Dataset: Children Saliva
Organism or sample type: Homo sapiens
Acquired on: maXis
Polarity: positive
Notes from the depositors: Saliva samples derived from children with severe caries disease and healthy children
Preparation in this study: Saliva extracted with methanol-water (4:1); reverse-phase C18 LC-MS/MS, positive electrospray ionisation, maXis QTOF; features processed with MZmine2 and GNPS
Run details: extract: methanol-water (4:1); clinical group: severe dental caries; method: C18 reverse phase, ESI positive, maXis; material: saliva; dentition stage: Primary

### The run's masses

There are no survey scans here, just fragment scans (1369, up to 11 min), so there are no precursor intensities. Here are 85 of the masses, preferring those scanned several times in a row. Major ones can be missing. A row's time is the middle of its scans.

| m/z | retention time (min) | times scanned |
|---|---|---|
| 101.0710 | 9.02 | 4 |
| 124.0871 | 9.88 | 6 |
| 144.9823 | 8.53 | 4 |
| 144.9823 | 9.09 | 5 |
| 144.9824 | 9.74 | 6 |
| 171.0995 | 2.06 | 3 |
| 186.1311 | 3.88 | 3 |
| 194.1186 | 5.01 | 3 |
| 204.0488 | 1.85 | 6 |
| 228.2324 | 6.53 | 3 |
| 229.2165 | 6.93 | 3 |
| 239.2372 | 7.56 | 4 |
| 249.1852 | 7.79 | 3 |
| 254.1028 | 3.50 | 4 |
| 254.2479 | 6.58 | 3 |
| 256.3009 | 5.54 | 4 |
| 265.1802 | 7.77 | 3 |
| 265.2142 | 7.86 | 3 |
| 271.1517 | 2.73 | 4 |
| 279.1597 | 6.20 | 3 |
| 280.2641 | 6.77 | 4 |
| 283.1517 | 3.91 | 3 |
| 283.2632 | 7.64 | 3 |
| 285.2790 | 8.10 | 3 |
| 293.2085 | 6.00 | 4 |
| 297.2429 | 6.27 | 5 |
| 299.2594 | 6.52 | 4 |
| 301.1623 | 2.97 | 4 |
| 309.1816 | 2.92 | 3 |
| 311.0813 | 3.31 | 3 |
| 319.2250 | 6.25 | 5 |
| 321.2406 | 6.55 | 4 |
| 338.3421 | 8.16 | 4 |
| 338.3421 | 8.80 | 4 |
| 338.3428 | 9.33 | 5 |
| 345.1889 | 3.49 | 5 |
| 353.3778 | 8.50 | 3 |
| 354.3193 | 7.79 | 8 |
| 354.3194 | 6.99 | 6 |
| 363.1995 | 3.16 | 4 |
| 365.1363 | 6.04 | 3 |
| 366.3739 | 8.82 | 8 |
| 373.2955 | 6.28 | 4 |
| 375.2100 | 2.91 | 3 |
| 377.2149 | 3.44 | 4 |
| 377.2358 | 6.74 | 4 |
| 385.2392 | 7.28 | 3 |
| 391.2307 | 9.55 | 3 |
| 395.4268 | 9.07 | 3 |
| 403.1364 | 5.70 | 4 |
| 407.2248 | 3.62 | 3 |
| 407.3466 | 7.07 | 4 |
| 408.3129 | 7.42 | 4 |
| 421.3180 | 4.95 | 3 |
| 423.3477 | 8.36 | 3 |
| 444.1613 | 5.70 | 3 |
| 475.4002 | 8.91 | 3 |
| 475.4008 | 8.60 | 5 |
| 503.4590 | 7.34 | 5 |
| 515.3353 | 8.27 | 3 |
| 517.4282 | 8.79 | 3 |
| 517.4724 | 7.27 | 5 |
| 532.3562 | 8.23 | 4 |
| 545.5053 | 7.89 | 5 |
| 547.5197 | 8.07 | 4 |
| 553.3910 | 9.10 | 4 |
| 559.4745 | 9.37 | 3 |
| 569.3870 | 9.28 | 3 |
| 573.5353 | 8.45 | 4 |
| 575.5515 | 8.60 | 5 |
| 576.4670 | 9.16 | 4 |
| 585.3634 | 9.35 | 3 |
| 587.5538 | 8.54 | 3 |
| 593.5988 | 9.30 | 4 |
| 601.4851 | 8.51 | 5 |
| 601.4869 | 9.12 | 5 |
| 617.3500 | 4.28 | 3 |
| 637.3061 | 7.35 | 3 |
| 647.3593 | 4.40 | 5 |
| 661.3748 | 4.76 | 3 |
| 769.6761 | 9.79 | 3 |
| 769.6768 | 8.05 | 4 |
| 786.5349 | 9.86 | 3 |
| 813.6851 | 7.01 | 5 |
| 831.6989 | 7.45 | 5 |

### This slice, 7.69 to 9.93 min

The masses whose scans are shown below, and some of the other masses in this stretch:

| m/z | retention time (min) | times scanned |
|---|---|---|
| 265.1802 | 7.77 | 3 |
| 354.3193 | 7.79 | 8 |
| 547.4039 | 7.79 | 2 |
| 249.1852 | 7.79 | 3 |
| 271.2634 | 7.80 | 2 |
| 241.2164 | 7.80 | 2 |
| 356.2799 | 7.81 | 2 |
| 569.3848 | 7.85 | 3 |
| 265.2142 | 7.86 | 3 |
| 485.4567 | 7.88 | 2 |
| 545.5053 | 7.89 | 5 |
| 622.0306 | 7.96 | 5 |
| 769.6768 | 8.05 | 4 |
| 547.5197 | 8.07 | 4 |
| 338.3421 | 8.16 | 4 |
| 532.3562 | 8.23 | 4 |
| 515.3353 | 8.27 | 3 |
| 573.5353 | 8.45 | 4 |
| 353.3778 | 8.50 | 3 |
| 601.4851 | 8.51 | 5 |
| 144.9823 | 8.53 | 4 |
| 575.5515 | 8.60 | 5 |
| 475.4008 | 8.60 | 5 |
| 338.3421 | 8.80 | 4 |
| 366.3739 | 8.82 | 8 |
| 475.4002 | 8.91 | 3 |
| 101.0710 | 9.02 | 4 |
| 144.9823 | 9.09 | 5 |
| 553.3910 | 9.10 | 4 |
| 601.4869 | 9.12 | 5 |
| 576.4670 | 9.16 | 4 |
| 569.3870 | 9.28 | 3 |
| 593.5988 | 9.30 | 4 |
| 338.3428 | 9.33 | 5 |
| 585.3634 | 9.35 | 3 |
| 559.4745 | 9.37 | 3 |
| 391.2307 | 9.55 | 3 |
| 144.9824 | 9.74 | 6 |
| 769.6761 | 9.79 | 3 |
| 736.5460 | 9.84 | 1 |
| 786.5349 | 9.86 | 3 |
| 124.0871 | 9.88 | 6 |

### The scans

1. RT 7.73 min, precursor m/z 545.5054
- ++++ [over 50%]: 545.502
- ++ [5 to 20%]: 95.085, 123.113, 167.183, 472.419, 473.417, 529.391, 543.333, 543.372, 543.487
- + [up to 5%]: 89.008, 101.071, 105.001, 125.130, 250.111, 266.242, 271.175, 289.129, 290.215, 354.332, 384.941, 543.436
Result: Fragments with one fitting formula: 101.071 C4H9N2O+, 95.085 C7H11+. No confident formula. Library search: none.

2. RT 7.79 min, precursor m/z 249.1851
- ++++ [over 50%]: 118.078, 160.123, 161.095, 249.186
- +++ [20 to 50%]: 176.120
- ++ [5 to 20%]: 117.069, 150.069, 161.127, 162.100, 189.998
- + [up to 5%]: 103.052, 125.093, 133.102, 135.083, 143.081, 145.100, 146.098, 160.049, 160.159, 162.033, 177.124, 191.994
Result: Ion C16H25O2+, likely [M+H]+ of C16H24O2; structure open. This scan alone may not settle the call. Estimated probability 0.72.
Peak formulas, by exact mass: 249.186 = C16H25O2+ precursor | 176.120 = C12H16O+• | 161.095 = C11H13O+ (C5H12O lost) | 145.100 = C11H13+ | 133.102 = C10H13+ | 118.078 = C9H10+• | 117.069 = C9H9+

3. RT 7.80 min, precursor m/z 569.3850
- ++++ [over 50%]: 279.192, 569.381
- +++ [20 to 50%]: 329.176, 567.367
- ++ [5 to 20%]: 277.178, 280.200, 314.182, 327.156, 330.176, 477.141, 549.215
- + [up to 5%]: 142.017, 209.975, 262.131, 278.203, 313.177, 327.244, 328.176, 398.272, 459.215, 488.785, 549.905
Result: Tentative composition C35H53O6+. This scan alone may not settle the call.

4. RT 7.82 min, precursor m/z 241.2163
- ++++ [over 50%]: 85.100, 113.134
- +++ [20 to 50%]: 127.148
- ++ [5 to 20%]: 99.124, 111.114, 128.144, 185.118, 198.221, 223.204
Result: Composition C15H29O2+; not identified further. This scan alone may not settle the call.

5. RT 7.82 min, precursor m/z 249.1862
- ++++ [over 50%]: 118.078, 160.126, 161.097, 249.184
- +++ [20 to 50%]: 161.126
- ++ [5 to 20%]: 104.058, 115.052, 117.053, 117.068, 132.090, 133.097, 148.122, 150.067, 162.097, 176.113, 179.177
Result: Ion C16H25O2+, likely [M+H]+ of C16H24O2; structure open. This scan alone may not settle the call. Estimated probability 0.72.
Peak formulas, by exact mass: 249.184 = C16H25O2+ precursor | 161.097 = C11H13O+ (C5H12O lost) | 160.126 = C12H16+• | 118.078 = C9H10+•

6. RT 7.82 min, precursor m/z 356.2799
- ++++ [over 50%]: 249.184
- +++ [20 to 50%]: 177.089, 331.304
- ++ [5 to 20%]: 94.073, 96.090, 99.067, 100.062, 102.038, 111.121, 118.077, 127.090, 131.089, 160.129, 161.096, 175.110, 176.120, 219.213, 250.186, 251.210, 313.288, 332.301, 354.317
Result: Tentative composition C20H38NO4+. This scan alone may not settle the call. Much of the strong signal is not assigned to this ion.

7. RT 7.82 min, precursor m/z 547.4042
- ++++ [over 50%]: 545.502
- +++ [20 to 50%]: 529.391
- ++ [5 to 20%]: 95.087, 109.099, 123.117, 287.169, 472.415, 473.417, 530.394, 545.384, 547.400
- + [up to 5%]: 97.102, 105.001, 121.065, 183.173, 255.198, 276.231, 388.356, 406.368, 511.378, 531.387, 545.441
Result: Ion C30H59O6S+, likely [M+H]+ of C30H58O6S; structure open.

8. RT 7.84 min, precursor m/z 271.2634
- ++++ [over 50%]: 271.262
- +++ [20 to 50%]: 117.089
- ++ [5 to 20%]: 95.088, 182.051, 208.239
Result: Tentative composition C17H35O2+. This scan alone may not settle the call.

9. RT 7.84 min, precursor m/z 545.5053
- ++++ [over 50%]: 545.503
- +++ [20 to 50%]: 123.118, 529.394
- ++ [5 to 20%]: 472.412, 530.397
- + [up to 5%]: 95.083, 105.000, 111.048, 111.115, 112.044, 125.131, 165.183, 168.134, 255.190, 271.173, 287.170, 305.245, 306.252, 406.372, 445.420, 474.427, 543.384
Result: Fragments with one fitting formula: 125.131 C9H17+, 123.118 C9H15+. No confident formula. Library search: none.

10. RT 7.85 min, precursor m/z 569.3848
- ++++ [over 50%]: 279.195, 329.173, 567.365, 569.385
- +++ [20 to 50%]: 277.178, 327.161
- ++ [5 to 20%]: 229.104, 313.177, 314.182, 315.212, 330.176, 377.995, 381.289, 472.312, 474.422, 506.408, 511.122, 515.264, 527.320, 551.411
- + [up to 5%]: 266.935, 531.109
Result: Appears at about the same time as scan 7, and together they fit one molecule, C30H58O6S, as [M+H]+ there and [M+Na]+ here. From this scan alone: Tentative composition C35H53O6+. This scan alone may not settle the call. Estimated probability 0.71.
Ranked candidates for C35H52O6 [M+H]+: CC(C)=CCCC1(C)C(CC=C(C)C)CC2(CC=C(C)C)C(=O)C3=C(OC(C(C)(C)O)C3O)C1(C(=O)C(C)C)C2=O, p=0.18 | CC(C)=CCCC1(C)C(CC=C(C)C)CC2(CC=C(C)C)C(=O)C1(C(=O)C(C)C)C(=O)C1=C2OC(C(C)(C)O)C1O, p=0.03 | other, p=0.79
Peak formulas, by exact mass: 569.385 = C35H53O6+ precursor | 329.173 = C20H25O4+ | 327.161 = C20H23O4+ | 279.195 = C17H27O3+

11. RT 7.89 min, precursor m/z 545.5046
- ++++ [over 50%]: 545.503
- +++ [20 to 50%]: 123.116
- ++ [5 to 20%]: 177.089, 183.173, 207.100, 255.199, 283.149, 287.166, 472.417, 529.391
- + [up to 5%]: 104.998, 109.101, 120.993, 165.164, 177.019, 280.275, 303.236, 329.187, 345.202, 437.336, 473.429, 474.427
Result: Fragments with one fitting formula: 165.164 C12H21+, 123.116 C9H15+, 109.101 C8H13+. No confident formula. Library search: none.

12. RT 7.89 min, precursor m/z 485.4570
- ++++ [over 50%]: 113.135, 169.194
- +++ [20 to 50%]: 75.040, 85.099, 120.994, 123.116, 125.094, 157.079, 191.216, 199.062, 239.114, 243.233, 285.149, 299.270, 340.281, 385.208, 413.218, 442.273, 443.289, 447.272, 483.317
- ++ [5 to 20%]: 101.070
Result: Tentative composition C30H61O4+. Much of the strong signal is not assigned to this ion.

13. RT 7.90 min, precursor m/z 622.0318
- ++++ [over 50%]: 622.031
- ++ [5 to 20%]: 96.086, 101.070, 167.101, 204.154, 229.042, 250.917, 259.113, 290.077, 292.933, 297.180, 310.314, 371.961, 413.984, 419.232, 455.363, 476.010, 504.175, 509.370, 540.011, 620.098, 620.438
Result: Fragments with one fitting formula: 101.070 C4H9N2O+. No confident formula. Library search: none.

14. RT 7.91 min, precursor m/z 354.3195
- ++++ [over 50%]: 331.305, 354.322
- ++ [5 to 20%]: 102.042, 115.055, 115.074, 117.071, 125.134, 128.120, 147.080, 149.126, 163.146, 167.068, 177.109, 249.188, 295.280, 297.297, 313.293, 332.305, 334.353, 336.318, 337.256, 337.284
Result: Fragments with one fitting formula: 115.055 C9H7+. No confident formula. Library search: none.

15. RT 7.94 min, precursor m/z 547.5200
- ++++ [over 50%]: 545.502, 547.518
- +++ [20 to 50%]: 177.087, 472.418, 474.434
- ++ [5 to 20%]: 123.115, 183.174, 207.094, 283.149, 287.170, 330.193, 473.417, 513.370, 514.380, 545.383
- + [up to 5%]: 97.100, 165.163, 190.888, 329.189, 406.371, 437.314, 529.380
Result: Tentative composition C35H67N2O2+. This scan alone may not settle the call.

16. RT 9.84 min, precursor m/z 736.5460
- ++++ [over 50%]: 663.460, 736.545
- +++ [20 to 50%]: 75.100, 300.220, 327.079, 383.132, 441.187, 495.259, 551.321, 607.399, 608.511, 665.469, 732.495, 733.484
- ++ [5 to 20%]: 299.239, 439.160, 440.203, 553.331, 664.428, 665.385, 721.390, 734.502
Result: Candidate ion formulas, none certain: C39H79NO9P+, score 0.10. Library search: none.

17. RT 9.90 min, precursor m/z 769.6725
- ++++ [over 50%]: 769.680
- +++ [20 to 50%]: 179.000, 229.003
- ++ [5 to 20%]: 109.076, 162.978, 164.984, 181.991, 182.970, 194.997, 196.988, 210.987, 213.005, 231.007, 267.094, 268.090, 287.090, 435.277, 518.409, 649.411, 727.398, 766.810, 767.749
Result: Fragments with one fitting formula: 109.076 C6H9N2+. No confident formula. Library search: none.

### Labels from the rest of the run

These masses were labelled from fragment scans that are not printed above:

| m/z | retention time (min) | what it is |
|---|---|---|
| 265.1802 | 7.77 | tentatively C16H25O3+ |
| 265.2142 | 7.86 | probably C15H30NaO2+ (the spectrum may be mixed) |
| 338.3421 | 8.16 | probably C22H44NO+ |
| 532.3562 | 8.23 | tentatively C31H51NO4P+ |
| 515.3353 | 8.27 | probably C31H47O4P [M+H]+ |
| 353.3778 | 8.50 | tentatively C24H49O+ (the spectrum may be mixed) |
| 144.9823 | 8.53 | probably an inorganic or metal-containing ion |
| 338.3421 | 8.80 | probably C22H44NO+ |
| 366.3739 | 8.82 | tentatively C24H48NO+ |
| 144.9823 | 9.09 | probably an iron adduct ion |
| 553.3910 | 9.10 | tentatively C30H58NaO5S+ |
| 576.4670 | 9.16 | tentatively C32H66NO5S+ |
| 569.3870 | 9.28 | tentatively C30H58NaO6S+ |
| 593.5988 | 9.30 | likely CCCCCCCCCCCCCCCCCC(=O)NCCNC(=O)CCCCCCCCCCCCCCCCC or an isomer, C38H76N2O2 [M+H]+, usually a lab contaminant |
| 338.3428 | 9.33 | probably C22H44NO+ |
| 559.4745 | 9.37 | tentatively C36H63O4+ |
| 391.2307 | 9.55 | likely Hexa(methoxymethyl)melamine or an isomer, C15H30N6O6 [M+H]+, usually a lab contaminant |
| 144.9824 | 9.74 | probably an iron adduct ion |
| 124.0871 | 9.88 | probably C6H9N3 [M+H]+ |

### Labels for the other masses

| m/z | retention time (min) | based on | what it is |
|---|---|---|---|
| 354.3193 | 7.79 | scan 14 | not assigned |
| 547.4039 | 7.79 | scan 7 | probably C30H58O6S [M+H]+ |
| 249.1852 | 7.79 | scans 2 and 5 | probably C16H24O2 [M+H]+ |
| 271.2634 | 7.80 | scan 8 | tentatively C17H35O2+ |
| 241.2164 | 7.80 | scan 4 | probably C15H29O2+ |
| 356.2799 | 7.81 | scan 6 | tentatively C20H38NO4+ (the spectrum may be mixed) |
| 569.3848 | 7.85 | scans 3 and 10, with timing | tentatively C35H53O6+, though it may just be [M+Na]+ of the molecule that gives 547.4039 (C30H58O6S) |
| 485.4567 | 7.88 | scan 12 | tentatively C30H61O4+ (the spectrum may be mixed) |
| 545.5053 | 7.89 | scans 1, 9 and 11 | not assigned |
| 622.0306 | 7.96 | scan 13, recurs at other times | not assigned (perhaps background, or a peak's tail) |
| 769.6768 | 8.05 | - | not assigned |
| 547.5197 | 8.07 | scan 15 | tentatively C35H67N2O2+ |
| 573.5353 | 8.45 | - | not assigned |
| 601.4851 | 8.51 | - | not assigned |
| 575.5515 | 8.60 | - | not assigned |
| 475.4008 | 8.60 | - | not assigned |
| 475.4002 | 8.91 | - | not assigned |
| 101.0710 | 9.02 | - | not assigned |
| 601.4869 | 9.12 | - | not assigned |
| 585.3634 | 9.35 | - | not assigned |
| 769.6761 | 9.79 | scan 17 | not assigned |
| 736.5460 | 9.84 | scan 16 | not assigned |
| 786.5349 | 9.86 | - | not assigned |